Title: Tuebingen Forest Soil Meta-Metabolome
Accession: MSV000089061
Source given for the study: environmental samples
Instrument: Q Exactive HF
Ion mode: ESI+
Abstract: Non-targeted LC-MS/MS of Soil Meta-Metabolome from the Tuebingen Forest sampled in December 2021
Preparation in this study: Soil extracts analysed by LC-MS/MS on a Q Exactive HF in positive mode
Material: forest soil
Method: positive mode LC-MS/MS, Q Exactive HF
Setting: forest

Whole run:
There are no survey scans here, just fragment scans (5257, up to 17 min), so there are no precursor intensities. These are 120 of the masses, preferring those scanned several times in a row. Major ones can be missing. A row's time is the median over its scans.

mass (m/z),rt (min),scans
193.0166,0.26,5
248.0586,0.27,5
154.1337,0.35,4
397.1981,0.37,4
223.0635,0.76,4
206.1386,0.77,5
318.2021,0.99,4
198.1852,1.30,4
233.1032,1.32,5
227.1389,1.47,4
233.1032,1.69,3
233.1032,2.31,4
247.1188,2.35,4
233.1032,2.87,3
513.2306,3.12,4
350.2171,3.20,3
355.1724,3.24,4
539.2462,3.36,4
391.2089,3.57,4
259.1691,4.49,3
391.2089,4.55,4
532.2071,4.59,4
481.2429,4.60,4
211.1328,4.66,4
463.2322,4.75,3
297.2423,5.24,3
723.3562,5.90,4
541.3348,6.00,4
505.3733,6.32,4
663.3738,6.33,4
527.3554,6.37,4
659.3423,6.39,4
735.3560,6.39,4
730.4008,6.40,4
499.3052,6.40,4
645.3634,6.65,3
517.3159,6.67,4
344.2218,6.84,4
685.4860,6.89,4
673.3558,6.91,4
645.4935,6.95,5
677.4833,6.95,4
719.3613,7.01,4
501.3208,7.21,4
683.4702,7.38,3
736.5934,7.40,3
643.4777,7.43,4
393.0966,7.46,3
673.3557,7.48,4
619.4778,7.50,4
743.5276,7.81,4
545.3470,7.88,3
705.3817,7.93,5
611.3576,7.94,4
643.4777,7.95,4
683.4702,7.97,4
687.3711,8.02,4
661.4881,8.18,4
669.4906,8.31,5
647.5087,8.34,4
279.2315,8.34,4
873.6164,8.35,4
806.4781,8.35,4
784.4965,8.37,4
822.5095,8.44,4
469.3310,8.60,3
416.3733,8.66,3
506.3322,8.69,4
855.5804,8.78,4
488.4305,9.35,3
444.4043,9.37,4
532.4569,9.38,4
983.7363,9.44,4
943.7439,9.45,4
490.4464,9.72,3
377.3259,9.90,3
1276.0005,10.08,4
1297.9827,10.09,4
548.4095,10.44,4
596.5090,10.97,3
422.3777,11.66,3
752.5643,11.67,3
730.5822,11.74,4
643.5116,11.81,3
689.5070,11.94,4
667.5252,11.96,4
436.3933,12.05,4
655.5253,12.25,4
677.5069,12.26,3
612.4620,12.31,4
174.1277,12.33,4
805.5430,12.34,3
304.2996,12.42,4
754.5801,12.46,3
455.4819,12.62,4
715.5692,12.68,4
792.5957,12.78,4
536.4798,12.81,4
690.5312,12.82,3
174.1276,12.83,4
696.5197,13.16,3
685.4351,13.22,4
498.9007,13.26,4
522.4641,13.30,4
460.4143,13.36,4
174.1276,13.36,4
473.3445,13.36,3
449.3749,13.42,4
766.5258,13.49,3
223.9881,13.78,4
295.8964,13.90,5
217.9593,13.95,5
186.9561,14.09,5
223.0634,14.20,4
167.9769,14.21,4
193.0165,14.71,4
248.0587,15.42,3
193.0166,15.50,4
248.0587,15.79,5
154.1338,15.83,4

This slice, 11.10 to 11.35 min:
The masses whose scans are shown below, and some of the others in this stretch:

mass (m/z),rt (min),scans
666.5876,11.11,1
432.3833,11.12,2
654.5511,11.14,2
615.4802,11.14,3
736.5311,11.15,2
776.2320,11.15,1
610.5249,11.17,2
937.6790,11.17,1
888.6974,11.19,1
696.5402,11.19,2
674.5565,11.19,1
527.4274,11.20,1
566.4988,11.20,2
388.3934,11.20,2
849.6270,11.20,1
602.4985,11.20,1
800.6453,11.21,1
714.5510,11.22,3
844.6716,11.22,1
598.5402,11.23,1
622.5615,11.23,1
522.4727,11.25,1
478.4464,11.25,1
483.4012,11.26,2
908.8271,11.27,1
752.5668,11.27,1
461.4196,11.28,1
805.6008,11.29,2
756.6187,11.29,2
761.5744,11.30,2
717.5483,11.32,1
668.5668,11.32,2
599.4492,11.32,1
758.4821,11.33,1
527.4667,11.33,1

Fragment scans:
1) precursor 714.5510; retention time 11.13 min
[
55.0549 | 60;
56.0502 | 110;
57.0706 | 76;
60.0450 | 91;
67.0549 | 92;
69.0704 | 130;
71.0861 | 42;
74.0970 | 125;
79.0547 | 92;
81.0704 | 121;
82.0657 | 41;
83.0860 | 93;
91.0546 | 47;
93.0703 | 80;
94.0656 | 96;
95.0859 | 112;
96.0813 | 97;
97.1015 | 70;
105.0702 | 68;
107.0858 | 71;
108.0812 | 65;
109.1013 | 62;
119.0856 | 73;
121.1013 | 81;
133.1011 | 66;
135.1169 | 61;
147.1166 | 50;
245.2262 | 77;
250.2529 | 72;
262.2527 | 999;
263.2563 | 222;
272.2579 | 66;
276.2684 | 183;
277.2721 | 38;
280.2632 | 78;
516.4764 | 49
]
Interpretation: Tentatively the lipid HexCer 34:2;O3 (C40H75NO9, [M+H]+). Confidence 0.65.
Peak formulas, by exact mass:
  55.0549 C4H7+
  56.0502 C3H6N+
  57.0706 C4H9+
  60.0450 C2H6NO+
  67.0549 C5H7+
  69.0704 C5H9+
  71.0861 C5H11+
  74.0970 C4H12N+
  79.0547 C6H7+
  81.0704 C6H9+
  82.0657 C5H8N+
  83.0860 C6H11+
  91.0546 C7H7+
  93.0703 C7H9+
  94.0656 C6H8N+
  95.0859 C7H11+
  96.0813 C6H10N+
  97.1015 C7H13+
  105.0702 C8H9+
  107.0858 C8H11+
  108.0812 C7H10N+
  109.1013 C8H13+
  119.0856 C9H11+
  245.2262 C18H29+
  250.2529 C17H32N+
  262.2527 C18H32N+
  272.2579 C16H34NO2+
  276.2684 C19H34N+
  280.2632 C18H34NO+

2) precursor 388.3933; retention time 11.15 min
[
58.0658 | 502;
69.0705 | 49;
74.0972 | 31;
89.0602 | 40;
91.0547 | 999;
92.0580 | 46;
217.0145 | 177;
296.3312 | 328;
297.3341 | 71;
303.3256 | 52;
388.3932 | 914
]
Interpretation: [M]+ of C27H50N: N-Benzyldimethylstearyl ammonium, CCCCCCCCCCCCCCCCCC[N+](C)(C)Cc1ccccc1, or an isomer much like it. Confidence 0.95. Class: Benzene and substituted derivatives.
Peak formulas, by exact mass:
  58.0658 C3H8N+
  69.0705 C5H9+
  91.0547 C7H7+
  296.3312 C20H42N+
  388.3932 precursor

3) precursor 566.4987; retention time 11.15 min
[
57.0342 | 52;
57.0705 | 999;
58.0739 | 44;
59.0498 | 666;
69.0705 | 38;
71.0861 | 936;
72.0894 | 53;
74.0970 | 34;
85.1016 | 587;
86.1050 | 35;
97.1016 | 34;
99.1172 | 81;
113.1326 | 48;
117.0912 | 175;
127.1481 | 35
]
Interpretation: Ion C31H68NO7+, likely [M+NH4]+ of C31H64O7; structure open. Confidence 0.82.
Chance of each structure for C31H64O7 [M+NH4]+:
  0.11 CCCCCCCCCCCCCCCOCC(C)OCC(C)OCC(C)OCC(C)OCCOCCO
  0.07 CCCCCCCCCCCCCCCCOCC(C)OCC(C)OCC(C)OCCOCCOCCO (in silico)
  0.05 CCCCCCCCCCCCCOCC(C)OCC(C)OCC(C)OCC(C)OCC(C)OCC(C)O (in silico)
  0.77 other
Peak formulas, by exact mass:
  57.0342 C3H5O+
  57.0705 C4H9+
  59.0498 C3H7O+
  71.0861 C5H11+
  85.1016 C6H13+
  99.1172 C7H15+
  113.1326 C8H17+
  117.0912 C6H13O2+

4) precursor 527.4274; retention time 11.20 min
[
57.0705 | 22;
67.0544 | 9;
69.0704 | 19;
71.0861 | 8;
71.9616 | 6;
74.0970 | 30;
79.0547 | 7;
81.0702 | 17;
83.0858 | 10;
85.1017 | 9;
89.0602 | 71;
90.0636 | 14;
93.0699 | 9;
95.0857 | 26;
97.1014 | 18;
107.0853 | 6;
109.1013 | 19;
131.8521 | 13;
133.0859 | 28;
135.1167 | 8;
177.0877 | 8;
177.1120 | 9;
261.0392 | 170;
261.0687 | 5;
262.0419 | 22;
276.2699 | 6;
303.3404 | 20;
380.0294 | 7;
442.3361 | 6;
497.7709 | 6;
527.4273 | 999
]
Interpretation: Ion formula C29H60NaO6+; adduct and structure open. Another ion of the same compound would help confirm this.

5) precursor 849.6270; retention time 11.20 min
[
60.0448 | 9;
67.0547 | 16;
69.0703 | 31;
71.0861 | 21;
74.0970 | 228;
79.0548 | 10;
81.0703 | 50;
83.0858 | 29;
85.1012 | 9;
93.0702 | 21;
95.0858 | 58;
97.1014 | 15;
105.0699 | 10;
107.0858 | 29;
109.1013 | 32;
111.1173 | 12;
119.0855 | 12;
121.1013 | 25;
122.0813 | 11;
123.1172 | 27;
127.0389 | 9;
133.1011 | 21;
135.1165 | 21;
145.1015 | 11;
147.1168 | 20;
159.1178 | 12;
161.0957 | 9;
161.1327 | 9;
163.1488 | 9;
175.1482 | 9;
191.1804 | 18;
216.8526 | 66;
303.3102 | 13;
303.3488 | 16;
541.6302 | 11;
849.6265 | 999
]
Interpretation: Ion formula C44H90NaO13+; adduct and structure open. Another ion of the same compound would help confirm this.

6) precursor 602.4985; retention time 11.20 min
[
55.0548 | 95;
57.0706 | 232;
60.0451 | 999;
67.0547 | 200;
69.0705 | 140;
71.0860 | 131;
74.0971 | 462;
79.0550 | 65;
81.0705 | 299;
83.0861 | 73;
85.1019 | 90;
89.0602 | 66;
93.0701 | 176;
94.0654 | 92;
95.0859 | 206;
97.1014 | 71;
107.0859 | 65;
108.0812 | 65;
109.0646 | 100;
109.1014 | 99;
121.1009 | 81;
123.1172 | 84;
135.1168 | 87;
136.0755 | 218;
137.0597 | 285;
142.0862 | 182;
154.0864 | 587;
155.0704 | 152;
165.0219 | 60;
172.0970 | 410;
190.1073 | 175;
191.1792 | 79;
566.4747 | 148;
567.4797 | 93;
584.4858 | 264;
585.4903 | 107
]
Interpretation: Best ion formula, uncertain: C34H68NO7+. Confidence 0.60.
Peak formulas, by exact mass:
  55.0548 C4H7+
  57.0706 C4H9+
  60.0451 C2H6NO+
  67.0547 C5H7+
  69.0705 C5H9+
  71.0860 C5H11+
  74.0971 C4H12N+
  79.0550 C6H7+
  81.0705 C6H9+
  83.0861 C6H11+
  85.1019 C6H13+
  93.0701 C7H9+
  94.0654 C6H8N+
  95.0859 C7H11+
  97.1014 C7H13+
  107.0859 C8H11+
  108.0812 C7H10N+
  109.0646 C7H9O+
  109.1014 C8H13+
  136.0755 C8H10NO+
  137.0597 C8H9O2+
  142.0862 C7H12NO2+
  154.0864 C8H12NO2+
  155.0704 C8H11O3+
  172.0970 C8H14NO3+
  190.1073 C8H16NO4+
  191.1792 C14H23+

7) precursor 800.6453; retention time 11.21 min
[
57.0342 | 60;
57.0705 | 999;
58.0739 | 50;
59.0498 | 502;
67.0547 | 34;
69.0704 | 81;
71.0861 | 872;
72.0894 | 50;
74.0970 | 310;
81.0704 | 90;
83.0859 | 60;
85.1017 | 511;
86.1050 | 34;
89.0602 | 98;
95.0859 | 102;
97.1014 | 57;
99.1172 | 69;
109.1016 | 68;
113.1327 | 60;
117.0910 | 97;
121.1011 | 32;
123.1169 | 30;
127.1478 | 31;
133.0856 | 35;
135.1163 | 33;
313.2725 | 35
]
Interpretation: Ion formula C42H90NO12+; adduct and structure open. Confidence 0.93.
Peak formulas, by exact mass:
  57.0342 C3H5O+
  57.0705 C4H9+
  59.0498 C3H7O+
  69.0704 C5H9+
  71.0861 C5H11+
  81.0704 C6H9+
  83.0859 C6H11+
  85.1017 C6H13+
  95.0859 C7H11+
  97.1014 C7H13+
  99.1172 C7H15+
  109.1016 C8H13+
  113.1327 C8H17+
  117.0910 C6H13O2+

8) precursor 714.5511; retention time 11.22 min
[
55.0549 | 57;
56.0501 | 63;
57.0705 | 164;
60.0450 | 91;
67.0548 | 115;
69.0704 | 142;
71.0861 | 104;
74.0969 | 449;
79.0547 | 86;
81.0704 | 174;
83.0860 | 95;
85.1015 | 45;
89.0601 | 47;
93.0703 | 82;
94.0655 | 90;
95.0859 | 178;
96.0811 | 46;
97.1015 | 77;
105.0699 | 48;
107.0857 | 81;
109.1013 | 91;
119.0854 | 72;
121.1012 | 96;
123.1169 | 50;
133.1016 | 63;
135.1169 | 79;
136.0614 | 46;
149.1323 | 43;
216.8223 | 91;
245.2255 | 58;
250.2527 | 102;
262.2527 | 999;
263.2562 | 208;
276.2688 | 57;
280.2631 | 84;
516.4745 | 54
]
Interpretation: Tentatively the lipid HexCer 34:2;O3 (C40H75NO9, [M+H]+). Confidence 0.65.
Peak formulas, by exact mass:
  55.0549 C4H7+
  56.0501 C3H6N+
  57.0705 C4H9+
  60.0450 C2H6NO+
  67.0548 C5H7+
  69.0704 C5H9+
  71.0861 C5H11+
  74.0969 C4H12N+
  79.0547 C6H7+
  81.0704 C6H9+
  83.0860 C6H11+
  85.1015 C6H13+
  93.0703 C7H9+
  94.0655 C6H8N+
  95.0859 C7H11+
  96.0811 C6H10N+
  97.1015 C7H13+
  105.0699 C8H9+
  107.0857 C8H11+
  109.1013 C8H13+
  119.0854 C9H11+
  136.0614 C4H10NO4+
  149.1323 C11H17+
  250.2527 C17H32N+
  262.2527 C18H32N+
  276.2688 C19H34N+
  280.2631 C18H34NO+

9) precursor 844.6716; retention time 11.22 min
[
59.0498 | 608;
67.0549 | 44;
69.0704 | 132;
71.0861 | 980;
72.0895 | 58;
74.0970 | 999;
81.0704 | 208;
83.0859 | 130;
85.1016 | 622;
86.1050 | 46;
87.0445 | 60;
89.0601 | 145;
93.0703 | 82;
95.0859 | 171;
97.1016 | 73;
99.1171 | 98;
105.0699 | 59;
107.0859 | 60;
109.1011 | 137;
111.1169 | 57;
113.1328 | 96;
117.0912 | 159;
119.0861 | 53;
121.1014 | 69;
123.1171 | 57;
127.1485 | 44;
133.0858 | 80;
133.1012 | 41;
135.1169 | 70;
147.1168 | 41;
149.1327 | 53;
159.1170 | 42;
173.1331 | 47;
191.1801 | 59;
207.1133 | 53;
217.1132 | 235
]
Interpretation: Ion formula C44H94NO13+; adduct and structure open. Confidence 0.94.
Peak formulas, by exact mass:
  59.0498 C3H7O+
  67.0549 C5H7+
  69.0704 C5H9+
  71.0861 C5H11+
  81.0704 C6H9+
  83.0859 C6H11+
  85.1016 C6H13+
  87.0445 C4H7O2+
  93.0703 C7H9+
  95.0859 C7H11+
  97.1016 C7H13+
  99.1171 C7H15+
  105.0699 C8H9+
  107.0859 C8H11+
  109.1011 C8H13+
  111.1169 C8H15+
  113.1328 C8H17+
  117.0912 C6H13O2+
  119.0861 C9H11+
  127.1485 C9H19+
  149.1327 C11H17+
  173.1331 C13H17+
  191.1801 C14H23+

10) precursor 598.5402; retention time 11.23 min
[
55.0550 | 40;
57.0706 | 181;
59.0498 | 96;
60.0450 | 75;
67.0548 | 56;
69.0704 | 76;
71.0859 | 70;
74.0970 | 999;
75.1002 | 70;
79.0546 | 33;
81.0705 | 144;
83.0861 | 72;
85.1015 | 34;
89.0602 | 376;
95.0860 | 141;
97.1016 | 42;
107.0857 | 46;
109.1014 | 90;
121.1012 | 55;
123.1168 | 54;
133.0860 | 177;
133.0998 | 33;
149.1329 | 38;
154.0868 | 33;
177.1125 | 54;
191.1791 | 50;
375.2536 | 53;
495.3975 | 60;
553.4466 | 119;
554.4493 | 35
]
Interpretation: Best ion formula, uncertain: C36H72NO5+. This spectrum alone may not be enough to confirm it. Confidence 0.75.
Peak formulas, by exact mass:
  57.0706 C4H9+
  59.0498 C3H7O+
  67.0548 C5H7+
  69.0704 C5H9+
  71.0859 C5H11+
  81.0705 C6H9+
  83.0861 C6H11+
  95.0860 C7H11+
  97.1016 C7H13+
  107.0857 C8H11+
  109.1014 C8H13+
  191.1791 C14H23+

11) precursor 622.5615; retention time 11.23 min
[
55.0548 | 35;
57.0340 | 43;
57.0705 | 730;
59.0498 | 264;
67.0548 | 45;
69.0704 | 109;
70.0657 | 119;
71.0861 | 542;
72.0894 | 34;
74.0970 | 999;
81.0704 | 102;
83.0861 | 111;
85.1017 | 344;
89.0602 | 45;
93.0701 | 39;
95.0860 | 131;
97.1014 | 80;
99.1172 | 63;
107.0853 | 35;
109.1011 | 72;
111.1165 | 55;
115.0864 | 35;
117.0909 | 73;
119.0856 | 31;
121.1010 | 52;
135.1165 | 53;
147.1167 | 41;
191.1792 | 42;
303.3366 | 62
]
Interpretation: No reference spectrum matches. No confident formula. Small ions: 117.0909 C6H13O2+, 111.1165 C8H15+, 109.1011 C8H13+, 99.1172 C7H15+, 97.1014 C7H13+, 95.0860 C7H11+, 85.1017 C6H13+, 83.0861 C6H11+.

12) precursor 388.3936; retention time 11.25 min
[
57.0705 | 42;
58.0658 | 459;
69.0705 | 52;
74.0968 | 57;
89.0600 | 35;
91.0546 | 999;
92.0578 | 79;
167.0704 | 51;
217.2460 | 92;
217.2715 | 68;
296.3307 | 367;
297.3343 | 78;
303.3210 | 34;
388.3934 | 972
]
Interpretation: [M]+ of C27H50N: N-Benzyldimethylstearyl ammonium, CCCCCCCCCCCCCCCCCC[N+](C)(C)Cc1ccccc1, or an isomer much like it. Confidence 0.94.
Peak formulas, by exact mass:
  57.0705 C4H9+
  58.0658 C3H8N+
  69.0705 C5H9+
  74.0968 C4H12N+
  91.0546 C7H7+
  296.3307 C20H42N+
  388.3934 precursor

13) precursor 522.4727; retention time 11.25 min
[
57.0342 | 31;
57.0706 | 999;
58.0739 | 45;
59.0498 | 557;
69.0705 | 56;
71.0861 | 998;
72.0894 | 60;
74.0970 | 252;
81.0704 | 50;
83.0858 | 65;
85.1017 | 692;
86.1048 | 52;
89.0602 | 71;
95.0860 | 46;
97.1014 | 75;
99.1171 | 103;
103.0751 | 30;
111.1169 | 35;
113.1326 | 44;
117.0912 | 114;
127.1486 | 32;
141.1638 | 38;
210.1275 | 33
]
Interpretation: Ion formula C29H64NO6+; adduct and structure open. Confidence 0.95.
Peak formulas, by exact mass:
  57.0706 C4H9+
  59.0498 C3H7O+
  69.0705 C5H9+
  71.0861 C5H11+
  81.0704 C6H9+
  83.0858 C6H11+
  85.1017 C6H13+
  95.0860 C7H11+
  97.1014 C7H13+
  99.1171 C7H15+
  113.1326 C8H17+
  117.0912 C6H13O2+

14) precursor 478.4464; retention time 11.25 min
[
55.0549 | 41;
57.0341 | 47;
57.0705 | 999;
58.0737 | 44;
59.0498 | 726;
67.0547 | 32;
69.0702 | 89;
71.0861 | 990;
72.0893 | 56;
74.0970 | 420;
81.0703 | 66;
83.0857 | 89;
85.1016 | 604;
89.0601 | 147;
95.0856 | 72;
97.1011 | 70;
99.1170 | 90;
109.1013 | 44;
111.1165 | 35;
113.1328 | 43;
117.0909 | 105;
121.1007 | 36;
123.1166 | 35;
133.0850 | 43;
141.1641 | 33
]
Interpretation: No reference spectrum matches. No confident formula. Small ions: 117.0909 C6H13O2+, 99.1170 C7H15+, 97.1011 C7H13+, 95.0856 C7H11+, 89.0601 C4H9O2+, 85.1016 C6H13+, 83.0857 C6H11+, 81.0703 C6H9+, 74.0970 C4H12N+, 69.0702 C5H9+.

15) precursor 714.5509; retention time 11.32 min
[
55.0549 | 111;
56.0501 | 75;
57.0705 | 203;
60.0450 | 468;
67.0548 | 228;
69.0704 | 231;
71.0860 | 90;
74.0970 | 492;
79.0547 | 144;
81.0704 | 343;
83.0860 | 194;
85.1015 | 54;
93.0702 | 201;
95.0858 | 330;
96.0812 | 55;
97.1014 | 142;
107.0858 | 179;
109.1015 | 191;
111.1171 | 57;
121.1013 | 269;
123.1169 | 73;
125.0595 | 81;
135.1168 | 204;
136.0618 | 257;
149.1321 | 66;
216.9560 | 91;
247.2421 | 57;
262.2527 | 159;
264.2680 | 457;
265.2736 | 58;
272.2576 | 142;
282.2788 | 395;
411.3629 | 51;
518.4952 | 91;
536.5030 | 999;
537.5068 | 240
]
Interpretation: Tentatively the lipid HexCer 34:2;O3 (C40H75NO9, [M+H]+). This scan alone may not settle the call. Confidence 0.62.
Peak formulas, by exact mass:
  55.0549 C4H7+
  56.0501 C3H6N+
  57.0705 C4H9+
  60.0450 C2H6NO+
  67.0548 C5H7+
  69.0704 C5H9+
  71.0860 C5H11+
  74.0970 C4H12N+
  79.0547 C6H7+
  81.0704 C6H9+
  83.0860 C6H11+
  85.1015 C6H13+
  93.0702 C7H9+
  95.0858 C7H11+
  96.0812 C6H10N+
  97.1014 C7H13+
  107.0858 C8H11+
  109.1015 C8H13+
  111.1171 C8H15+
  125.0595 C7H9O2+
  149.1321 C11H17+
  247.2421 C18H31+
  262.2527 C18H32N+
  264.2680 C18H34N+
  282.2788 C18H36NO+
  518.4952 C34H64NO2+
  536.5030 C34H66NO3+

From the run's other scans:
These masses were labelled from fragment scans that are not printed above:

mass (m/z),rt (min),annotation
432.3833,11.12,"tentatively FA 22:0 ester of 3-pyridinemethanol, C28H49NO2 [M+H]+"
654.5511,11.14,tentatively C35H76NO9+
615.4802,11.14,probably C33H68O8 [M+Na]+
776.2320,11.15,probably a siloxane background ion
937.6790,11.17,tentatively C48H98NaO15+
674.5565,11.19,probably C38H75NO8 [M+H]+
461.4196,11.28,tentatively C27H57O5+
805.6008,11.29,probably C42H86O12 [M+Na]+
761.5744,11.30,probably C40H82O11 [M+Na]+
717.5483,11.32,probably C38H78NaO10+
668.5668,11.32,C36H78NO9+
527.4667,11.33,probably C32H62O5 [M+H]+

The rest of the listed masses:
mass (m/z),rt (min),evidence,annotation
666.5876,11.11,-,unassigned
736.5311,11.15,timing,probably [M+Na]+ of the molecule that gives 714.5510 (tentatively HexCer 34:2;O3)
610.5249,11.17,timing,probably [M+NH4]+ of the molecule that gives 615.4802 (C33H68O8)
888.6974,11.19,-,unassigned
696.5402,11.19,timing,probably [M+H-H2O]+ of the molecule that gives 714.5510 (tentatively HexCer 34:2;O3)
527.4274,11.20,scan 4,probably C29H60NaO6+
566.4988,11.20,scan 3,probably C31H64O7 [M+NH4]+
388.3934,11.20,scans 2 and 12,"N-Benzyldimethylstearyl ammonium or an isomer, C27H50N [M]+, usually a lab contaminant"
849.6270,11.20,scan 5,probably C44H90NaO13+
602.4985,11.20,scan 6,tentatively C34H68NO7+
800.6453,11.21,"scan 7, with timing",probably [M+NH4]+ of the molecule that gives 805.6008 (C42H86O12)
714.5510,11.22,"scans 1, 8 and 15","tentatively HexCer 34:2;O3, C40H75NO9 [M+H]+"
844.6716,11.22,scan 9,C44H94NO13+
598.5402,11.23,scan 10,tentatively C36H72NO5+
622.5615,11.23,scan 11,unassigned
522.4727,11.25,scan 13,C29H64NO6+
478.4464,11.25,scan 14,unassigned
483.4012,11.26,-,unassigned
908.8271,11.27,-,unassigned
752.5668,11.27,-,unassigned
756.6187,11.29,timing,probably [M+NH4]+ of the molecule that gives 761.5744 (C40H82O11)
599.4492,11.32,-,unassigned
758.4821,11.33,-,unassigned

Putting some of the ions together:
- At 11.14 min, 2 masses probably come from one molecule, C33H68O8: 615.4802 [M+Na]+ and 610.5249 [M+NH4]+.
- At 11.22 min, 3 masses probably come from one molecule, tentatively HexCer 34:2;O3 (C40H75NO9): 714.5510 [M+H]+, 736.5311 [M+Na]+ and 696.5402 [M+H-H2O]+.
- At 11.29 min, 2 masses probably come from one molecule, C42H86O12: 805.6008 [M+Na]+ and 800.6453 [M+NH4]+.
- At 11.30 min, 2 masses probably come from one molecule, C40H82O11: 761.5744 [M+Na]+ and 756.6187 [M+NH4]+.